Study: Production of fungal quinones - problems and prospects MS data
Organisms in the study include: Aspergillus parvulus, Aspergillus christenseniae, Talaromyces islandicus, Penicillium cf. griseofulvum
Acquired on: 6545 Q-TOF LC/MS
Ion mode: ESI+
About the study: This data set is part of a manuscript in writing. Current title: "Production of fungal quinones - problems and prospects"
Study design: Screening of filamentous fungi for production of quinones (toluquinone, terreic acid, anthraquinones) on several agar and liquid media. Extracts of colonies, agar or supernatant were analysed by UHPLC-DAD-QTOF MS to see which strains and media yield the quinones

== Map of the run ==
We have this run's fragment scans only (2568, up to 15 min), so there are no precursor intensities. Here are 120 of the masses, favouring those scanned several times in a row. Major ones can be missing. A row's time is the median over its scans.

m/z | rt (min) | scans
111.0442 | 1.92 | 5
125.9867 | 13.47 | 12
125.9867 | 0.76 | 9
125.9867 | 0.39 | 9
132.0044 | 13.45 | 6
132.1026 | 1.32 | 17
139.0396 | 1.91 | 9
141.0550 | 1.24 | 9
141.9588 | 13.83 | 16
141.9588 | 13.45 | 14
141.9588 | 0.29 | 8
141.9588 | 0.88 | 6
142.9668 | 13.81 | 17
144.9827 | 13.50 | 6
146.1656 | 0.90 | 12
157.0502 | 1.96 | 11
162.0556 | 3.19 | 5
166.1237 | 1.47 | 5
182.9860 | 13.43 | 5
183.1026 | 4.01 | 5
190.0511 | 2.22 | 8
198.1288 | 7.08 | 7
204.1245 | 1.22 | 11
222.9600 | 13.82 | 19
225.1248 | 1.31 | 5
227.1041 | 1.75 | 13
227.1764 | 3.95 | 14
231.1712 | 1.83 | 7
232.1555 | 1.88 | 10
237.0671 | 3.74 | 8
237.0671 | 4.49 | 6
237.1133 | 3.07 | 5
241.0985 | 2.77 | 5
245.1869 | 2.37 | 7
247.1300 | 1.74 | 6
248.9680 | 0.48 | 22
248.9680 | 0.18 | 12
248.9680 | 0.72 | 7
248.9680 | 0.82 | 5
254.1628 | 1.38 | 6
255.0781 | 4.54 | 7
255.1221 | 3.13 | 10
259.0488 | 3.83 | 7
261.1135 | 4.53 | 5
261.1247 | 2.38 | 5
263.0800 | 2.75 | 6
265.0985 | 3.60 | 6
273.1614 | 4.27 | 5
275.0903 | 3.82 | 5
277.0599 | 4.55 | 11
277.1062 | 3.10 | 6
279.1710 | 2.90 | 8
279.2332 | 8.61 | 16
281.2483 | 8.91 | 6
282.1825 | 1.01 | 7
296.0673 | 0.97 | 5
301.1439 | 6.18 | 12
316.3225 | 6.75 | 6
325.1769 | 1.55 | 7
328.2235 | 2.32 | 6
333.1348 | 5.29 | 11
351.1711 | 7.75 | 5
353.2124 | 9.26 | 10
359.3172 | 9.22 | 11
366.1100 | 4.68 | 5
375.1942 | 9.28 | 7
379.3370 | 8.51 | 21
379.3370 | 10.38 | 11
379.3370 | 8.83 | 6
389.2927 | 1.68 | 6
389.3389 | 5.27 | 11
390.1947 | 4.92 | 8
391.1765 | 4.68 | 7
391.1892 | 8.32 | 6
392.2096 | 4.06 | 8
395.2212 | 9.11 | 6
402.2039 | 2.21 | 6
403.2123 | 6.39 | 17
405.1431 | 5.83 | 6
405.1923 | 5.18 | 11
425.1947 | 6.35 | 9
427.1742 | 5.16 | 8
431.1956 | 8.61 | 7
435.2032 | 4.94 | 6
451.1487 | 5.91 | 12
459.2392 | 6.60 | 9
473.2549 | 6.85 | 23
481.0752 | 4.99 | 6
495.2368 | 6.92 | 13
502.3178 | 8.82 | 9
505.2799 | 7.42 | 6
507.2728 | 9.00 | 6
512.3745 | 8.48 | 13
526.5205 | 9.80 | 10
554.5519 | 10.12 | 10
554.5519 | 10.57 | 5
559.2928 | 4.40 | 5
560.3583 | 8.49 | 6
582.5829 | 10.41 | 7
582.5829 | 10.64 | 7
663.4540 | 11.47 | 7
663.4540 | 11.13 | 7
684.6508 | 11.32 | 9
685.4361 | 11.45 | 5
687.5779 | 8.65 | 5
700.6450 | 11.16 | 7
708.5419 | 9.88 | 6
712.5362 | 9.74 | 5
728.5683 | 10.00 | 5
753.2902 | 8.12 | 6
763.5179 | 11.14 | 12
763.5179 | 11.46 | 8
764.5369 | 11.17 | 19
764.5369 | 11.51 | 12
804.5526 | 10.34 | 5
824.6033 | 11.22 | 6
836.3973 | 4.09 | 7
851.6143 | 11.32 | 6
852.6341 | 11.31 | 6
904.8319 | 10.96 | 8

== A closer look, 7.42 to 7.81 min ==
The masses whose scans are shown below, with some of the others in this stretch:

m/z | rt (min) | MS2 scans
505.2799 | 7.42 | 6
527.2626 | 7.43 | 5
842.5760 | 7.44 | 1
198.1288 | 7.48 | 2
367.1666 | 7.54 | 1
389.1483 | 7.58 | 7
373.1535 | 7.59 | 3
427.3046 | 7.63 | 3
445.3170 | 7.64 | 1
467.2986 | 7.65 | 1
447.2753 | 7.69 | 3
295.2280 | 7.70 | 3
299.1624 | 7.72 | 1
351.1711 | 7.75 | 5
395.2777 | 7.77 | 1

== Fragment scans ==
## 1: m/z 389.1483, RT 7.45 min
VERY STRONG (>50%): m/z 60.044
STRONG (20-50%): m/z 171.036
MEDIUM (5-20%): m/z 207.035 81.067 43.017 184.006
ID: Likely formula C21H22N2O4 ([M+Na]+, ion C21H22N2NaO4+). Another ion of the same compound would help confirm this. (p = 0.77)

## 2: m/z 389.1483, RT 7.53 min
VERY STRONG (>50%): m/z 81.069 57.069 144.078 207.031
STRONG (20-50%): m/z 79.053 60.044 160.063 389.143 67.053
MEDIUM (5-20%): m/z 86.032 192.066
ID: Likely formula C21H22N2O4 ([M+Na]+, ion C21H22N2NaO4+). Another ion of the same compound would help confirm this. (p = 0.80)

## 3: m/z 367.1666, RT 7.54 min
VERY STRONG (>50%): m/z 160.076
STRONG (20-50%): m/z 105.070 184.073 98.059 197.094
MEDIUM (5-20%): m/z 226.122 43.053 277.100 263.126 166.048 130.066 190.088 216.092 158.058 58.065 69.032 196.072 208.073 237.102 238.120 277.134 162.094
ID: Likely formula C21H22N2O4 ([M+H]+, ion C21H23N2O4+). (p = 0.80)

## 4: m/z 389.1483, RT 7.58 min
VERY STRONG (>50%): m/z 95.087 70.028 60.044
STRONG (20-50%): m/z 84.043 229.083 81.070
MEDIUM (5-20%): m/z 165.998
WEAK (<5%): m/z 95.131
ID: Likely formula C21H22N2O4 ([M+Na]+, ion C21H22N2NaO4+). Another ion of the same compound would help confirm this. (p = 0.80)

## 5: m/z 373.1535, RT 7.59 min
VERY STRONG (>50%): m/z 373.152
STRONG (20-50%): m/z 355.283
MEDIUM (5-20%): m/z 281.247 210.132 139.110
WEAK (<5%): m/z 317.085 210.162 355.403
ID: Tentative composition C21H22N2NaO3+. Another ion of the same compound would help confirm this.

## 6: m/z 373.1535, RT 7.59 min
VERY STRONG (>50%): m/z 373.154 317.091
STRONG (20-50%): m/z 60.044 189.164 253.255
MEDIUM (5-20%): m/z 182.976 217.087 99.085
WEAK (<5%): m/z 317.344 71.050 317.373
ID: Tentative composition C21H22N2NaO3+. Another ion of the same compound would help confirm this. (p = 0.58)

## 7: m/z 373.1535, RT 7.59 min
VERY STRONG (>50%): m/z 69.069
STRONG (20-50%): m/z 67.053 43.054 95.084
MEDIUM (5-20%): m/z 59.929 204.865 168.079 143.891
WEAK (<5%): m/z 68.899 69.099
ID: Tentative composition C21H22N2NaO3+. Another ion of the same compound would help confirm this. (p = 0.55)

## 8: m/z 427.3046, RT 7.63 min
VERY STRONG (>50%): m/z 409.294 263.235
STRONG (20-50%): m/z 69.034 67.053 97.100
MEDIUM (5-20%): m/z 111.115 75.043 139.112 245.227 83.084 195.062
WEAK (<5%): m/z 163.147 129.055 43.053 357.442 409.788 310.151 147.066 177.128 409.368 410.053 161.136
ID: Tentative composition C20H39N6O4+. (p = 0.57)

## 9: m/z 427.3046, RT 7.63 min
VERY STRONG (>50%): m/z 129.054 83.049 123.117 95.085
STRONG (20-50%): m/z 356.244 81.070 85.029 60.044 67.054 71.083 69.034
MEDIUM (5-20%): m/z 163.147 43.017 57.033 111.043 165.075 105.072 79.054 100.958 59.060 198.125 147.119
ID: Tentative composition C24H43O6+. This scan alone may not settle the call. (p = 0.85).
Candidates, with the chance of each:
  CCCCCC=CCC=CCCCCCCCC(=O)OC(CO)C1OCC(O)C1O as [M+H]+ 7%
  CCCCCCC(O)CC=CCCCCCCCC(=O)OC(CO)C1OCC(O)C1O as [M+H-H2O]+ 3%
  something else 90%

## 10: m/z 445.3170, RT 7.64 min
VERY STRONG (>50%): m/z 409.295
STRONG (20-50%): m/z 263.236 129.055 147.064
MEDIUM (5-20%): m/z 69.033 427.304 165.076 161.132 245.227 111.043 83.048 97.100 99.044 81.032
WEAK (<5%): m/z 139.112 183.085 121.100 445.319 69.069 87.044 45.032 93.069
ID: Likely formula C24H44O7 ([M+H]+, ion C24H45O7+). (p = 0.85)

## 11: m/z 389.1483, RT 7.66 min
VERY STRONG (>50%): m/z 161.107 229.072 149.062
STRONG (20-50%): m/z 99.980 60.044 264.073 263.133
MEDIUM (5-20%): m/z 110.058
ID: Likely formula C21H22N2O4 ([M+Na]+, ion C21H22N2NaO4+). Another ion of the same compound would help confirm this. (p = 0.70)

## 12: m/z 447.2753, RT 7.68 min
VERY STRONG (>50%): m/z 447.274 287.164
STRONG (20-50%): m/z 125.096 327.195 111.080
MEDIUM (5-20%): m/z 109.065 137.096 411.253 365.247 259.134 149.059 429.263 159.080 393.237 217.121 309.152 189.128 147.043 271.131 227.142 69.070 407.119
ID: Tentative composition C26H39O6+. (p = 0.84)

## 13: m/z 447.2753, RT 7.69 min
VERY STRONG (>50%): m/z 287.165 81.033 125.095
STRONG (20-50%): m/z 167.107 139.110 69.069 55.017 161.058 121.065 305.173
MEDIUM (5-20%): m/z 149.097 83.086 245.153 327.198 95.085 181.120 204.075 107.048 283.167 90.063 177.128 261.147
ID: Tentative composition C26H39O6+. This scan alone may not settle the call. (p = 0.83)

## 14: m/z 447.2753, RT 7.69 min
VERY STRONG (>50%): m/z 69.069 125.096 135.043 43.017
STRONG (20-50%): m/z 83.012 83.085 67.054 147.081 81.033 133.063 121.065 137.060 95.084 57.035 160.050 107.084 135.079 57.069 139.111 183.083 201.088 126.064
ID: Tentative composition C26H39O6+. This scan alone may not settle the call. (p = 0.83)

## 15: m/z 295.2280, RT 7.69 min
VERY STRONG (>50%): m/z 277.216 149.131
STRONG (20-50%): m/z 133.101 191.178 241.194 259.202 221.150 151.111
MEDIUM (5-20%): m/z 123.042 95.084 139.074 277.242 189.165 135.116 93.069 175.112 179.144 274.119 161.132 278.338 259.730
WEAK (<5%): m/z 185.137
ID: Assigned product ions: 277.216 C18H29O2+, 241.194 C18H25+, 191.178 C14H23+, 151.111 C10H15O+, 135.116 C10H15+, 133.101 C10H13+. Likely formula C18H30O3 ([M+H]+, ion C18H31O3+). (p = 0.88)

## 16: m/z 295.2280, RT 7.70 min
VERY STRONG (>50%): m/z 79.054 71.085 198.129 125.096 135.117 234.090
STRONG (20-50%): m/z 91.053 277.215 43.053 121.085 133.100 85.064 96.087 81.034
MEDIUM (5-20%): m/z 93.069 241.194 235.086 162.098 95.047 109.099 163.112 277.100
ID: Fragment formulas: 79.054 C6H7+, 71.085 C5H11+. Likely formula C18H30O3 ([M+H]+, ion C18H31O3+). (p = 0.82)

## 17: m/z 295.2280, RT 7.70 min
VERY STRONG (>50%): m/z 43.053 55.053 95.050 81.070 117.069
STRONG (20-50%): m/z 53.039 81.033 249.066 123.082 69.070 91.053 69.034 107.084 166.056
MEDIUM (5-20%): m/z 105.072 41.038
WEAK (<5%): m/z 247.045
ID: Likely formula C18H30O3 ([M+H]+, ion C18H31O3+). (p = 0.99).
Candidates for C18H30O3 [M+H]+, with the chance of each:
  8-(5-hexylfuran-2-yl)octanoic acid, CCCCCCc1ccc(CCCCCCCC(=O)O)o1 11%
  something else 89%

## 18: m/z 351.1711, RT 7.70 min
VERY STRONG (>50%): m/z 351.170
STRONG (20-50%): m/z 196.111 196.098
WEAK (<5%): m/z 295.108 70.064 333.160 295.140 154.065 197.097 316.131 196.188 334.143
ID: Likely formula C21H22N2O3 ([M+H]+, ion C21H23N2O3+). (p = 0.72)

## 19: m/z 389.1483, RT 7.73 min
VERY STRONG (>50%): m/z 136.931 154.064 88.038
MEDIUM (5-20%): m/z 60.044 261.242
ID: Likely formula C21H22N2O4 ([M+Na]+, ion C21H22N2NaO4+). Another ion of the same compound would help confirm this. (p = 0.85)

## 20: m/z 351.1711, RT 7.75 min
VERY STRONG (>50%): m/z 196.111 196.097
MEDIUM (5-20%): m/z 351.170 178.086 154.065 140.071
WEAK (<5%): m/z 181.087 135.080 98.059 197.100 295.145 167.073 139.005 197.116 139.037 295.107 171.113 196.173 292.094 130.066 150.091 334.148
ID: Fragments: 196.111 C14H14N+, 196.097 C10H14NO3+. Likely formula C21H22N2O3 ([M+H]+, ion C21H23N2O3+). (p = 0.71)

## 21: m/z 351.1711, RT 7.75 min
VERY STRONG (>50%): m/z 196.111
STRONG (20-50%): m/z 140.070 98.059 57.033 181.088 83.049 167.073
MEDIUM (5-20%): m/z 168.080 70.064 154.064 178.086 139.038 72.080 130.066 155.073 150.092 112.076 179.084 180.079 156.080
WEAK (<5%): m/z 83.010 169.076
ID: Peaks explained: 196.111 C14H14N+, 140.070 C7H10NO2+, 98.059 C5H8NO+. Likely formula C21H22N2O3 ([M+H]+, ion C21H23N2O3+). (p = 0.91)

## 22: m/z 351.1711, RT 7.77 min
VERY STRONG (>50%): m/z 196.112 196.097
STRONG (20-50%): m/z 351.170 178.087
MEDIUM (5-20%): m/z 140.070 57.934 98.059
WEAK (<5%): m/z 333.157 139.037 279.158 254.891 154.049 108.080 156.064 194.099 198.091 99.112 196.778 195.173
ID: Likely formula C21H22N2O3 ([M+H]+, ion C21H23N2O3+). (p = 0.71)

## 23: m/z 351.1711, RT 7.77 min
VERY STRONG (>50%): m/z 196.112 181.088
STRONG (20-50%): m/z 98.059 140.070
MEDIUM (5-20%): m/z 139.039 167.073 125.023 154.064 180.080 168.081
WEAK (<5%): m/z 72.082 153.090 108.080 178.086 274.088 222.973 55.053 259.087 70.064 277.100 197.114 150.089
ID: Assigned product ions: 196.112 C14H14N+, 140.070 C7H10NO2+, 139.039 C7H7O3+, 98.059 C5H8NO+. Likely formula C21H22N2O3 ([M+H]+, ion C21H23N2O3+). (p = 0.91)

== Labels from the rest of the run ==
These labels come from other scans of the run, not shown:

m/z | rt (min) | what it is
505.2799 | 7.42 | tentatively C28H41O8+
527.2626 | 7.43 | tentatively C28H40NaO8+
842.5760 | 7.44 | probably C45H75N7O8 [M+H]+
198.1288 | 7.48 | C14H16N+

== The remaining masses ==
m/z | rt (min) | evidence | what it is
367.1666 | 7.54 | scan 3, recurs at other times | probably C21H22N2O4 [M+H]+ (perhaps background, or a peak's tail)
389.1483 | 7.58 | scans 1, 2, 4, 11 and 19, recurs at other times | probably C21H22N2O4 [M+Na]+ (perhaps background, or a peak's tail)
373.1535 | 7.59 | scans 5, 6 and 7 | tentatively C21H22N2NaO3+
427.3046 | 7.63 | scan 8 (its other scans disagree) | tentatively C20H39N6O4+
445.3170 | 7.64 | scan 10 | probably C24H44O7 [M+H]+
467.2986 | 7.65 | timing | probably [M+Na]+ of the molecule that gives 445.3170 (C24H44O7)
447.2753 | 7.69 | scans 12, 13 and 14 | tentatively C26H39O6+
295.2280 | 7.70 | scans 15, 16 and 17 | probably C18H30O3 [M+H]+
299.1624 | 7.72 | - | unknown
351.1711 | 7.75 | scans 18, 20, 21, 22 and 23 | probably C21H22N2O3 [M+H]+
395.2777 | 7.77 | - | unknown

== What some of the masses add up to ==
- At 7.64 min, 2 masses probably come from one molecule, C24H44O7: 445.3170 [M+H]+ and 467.2986 [M+Na]+.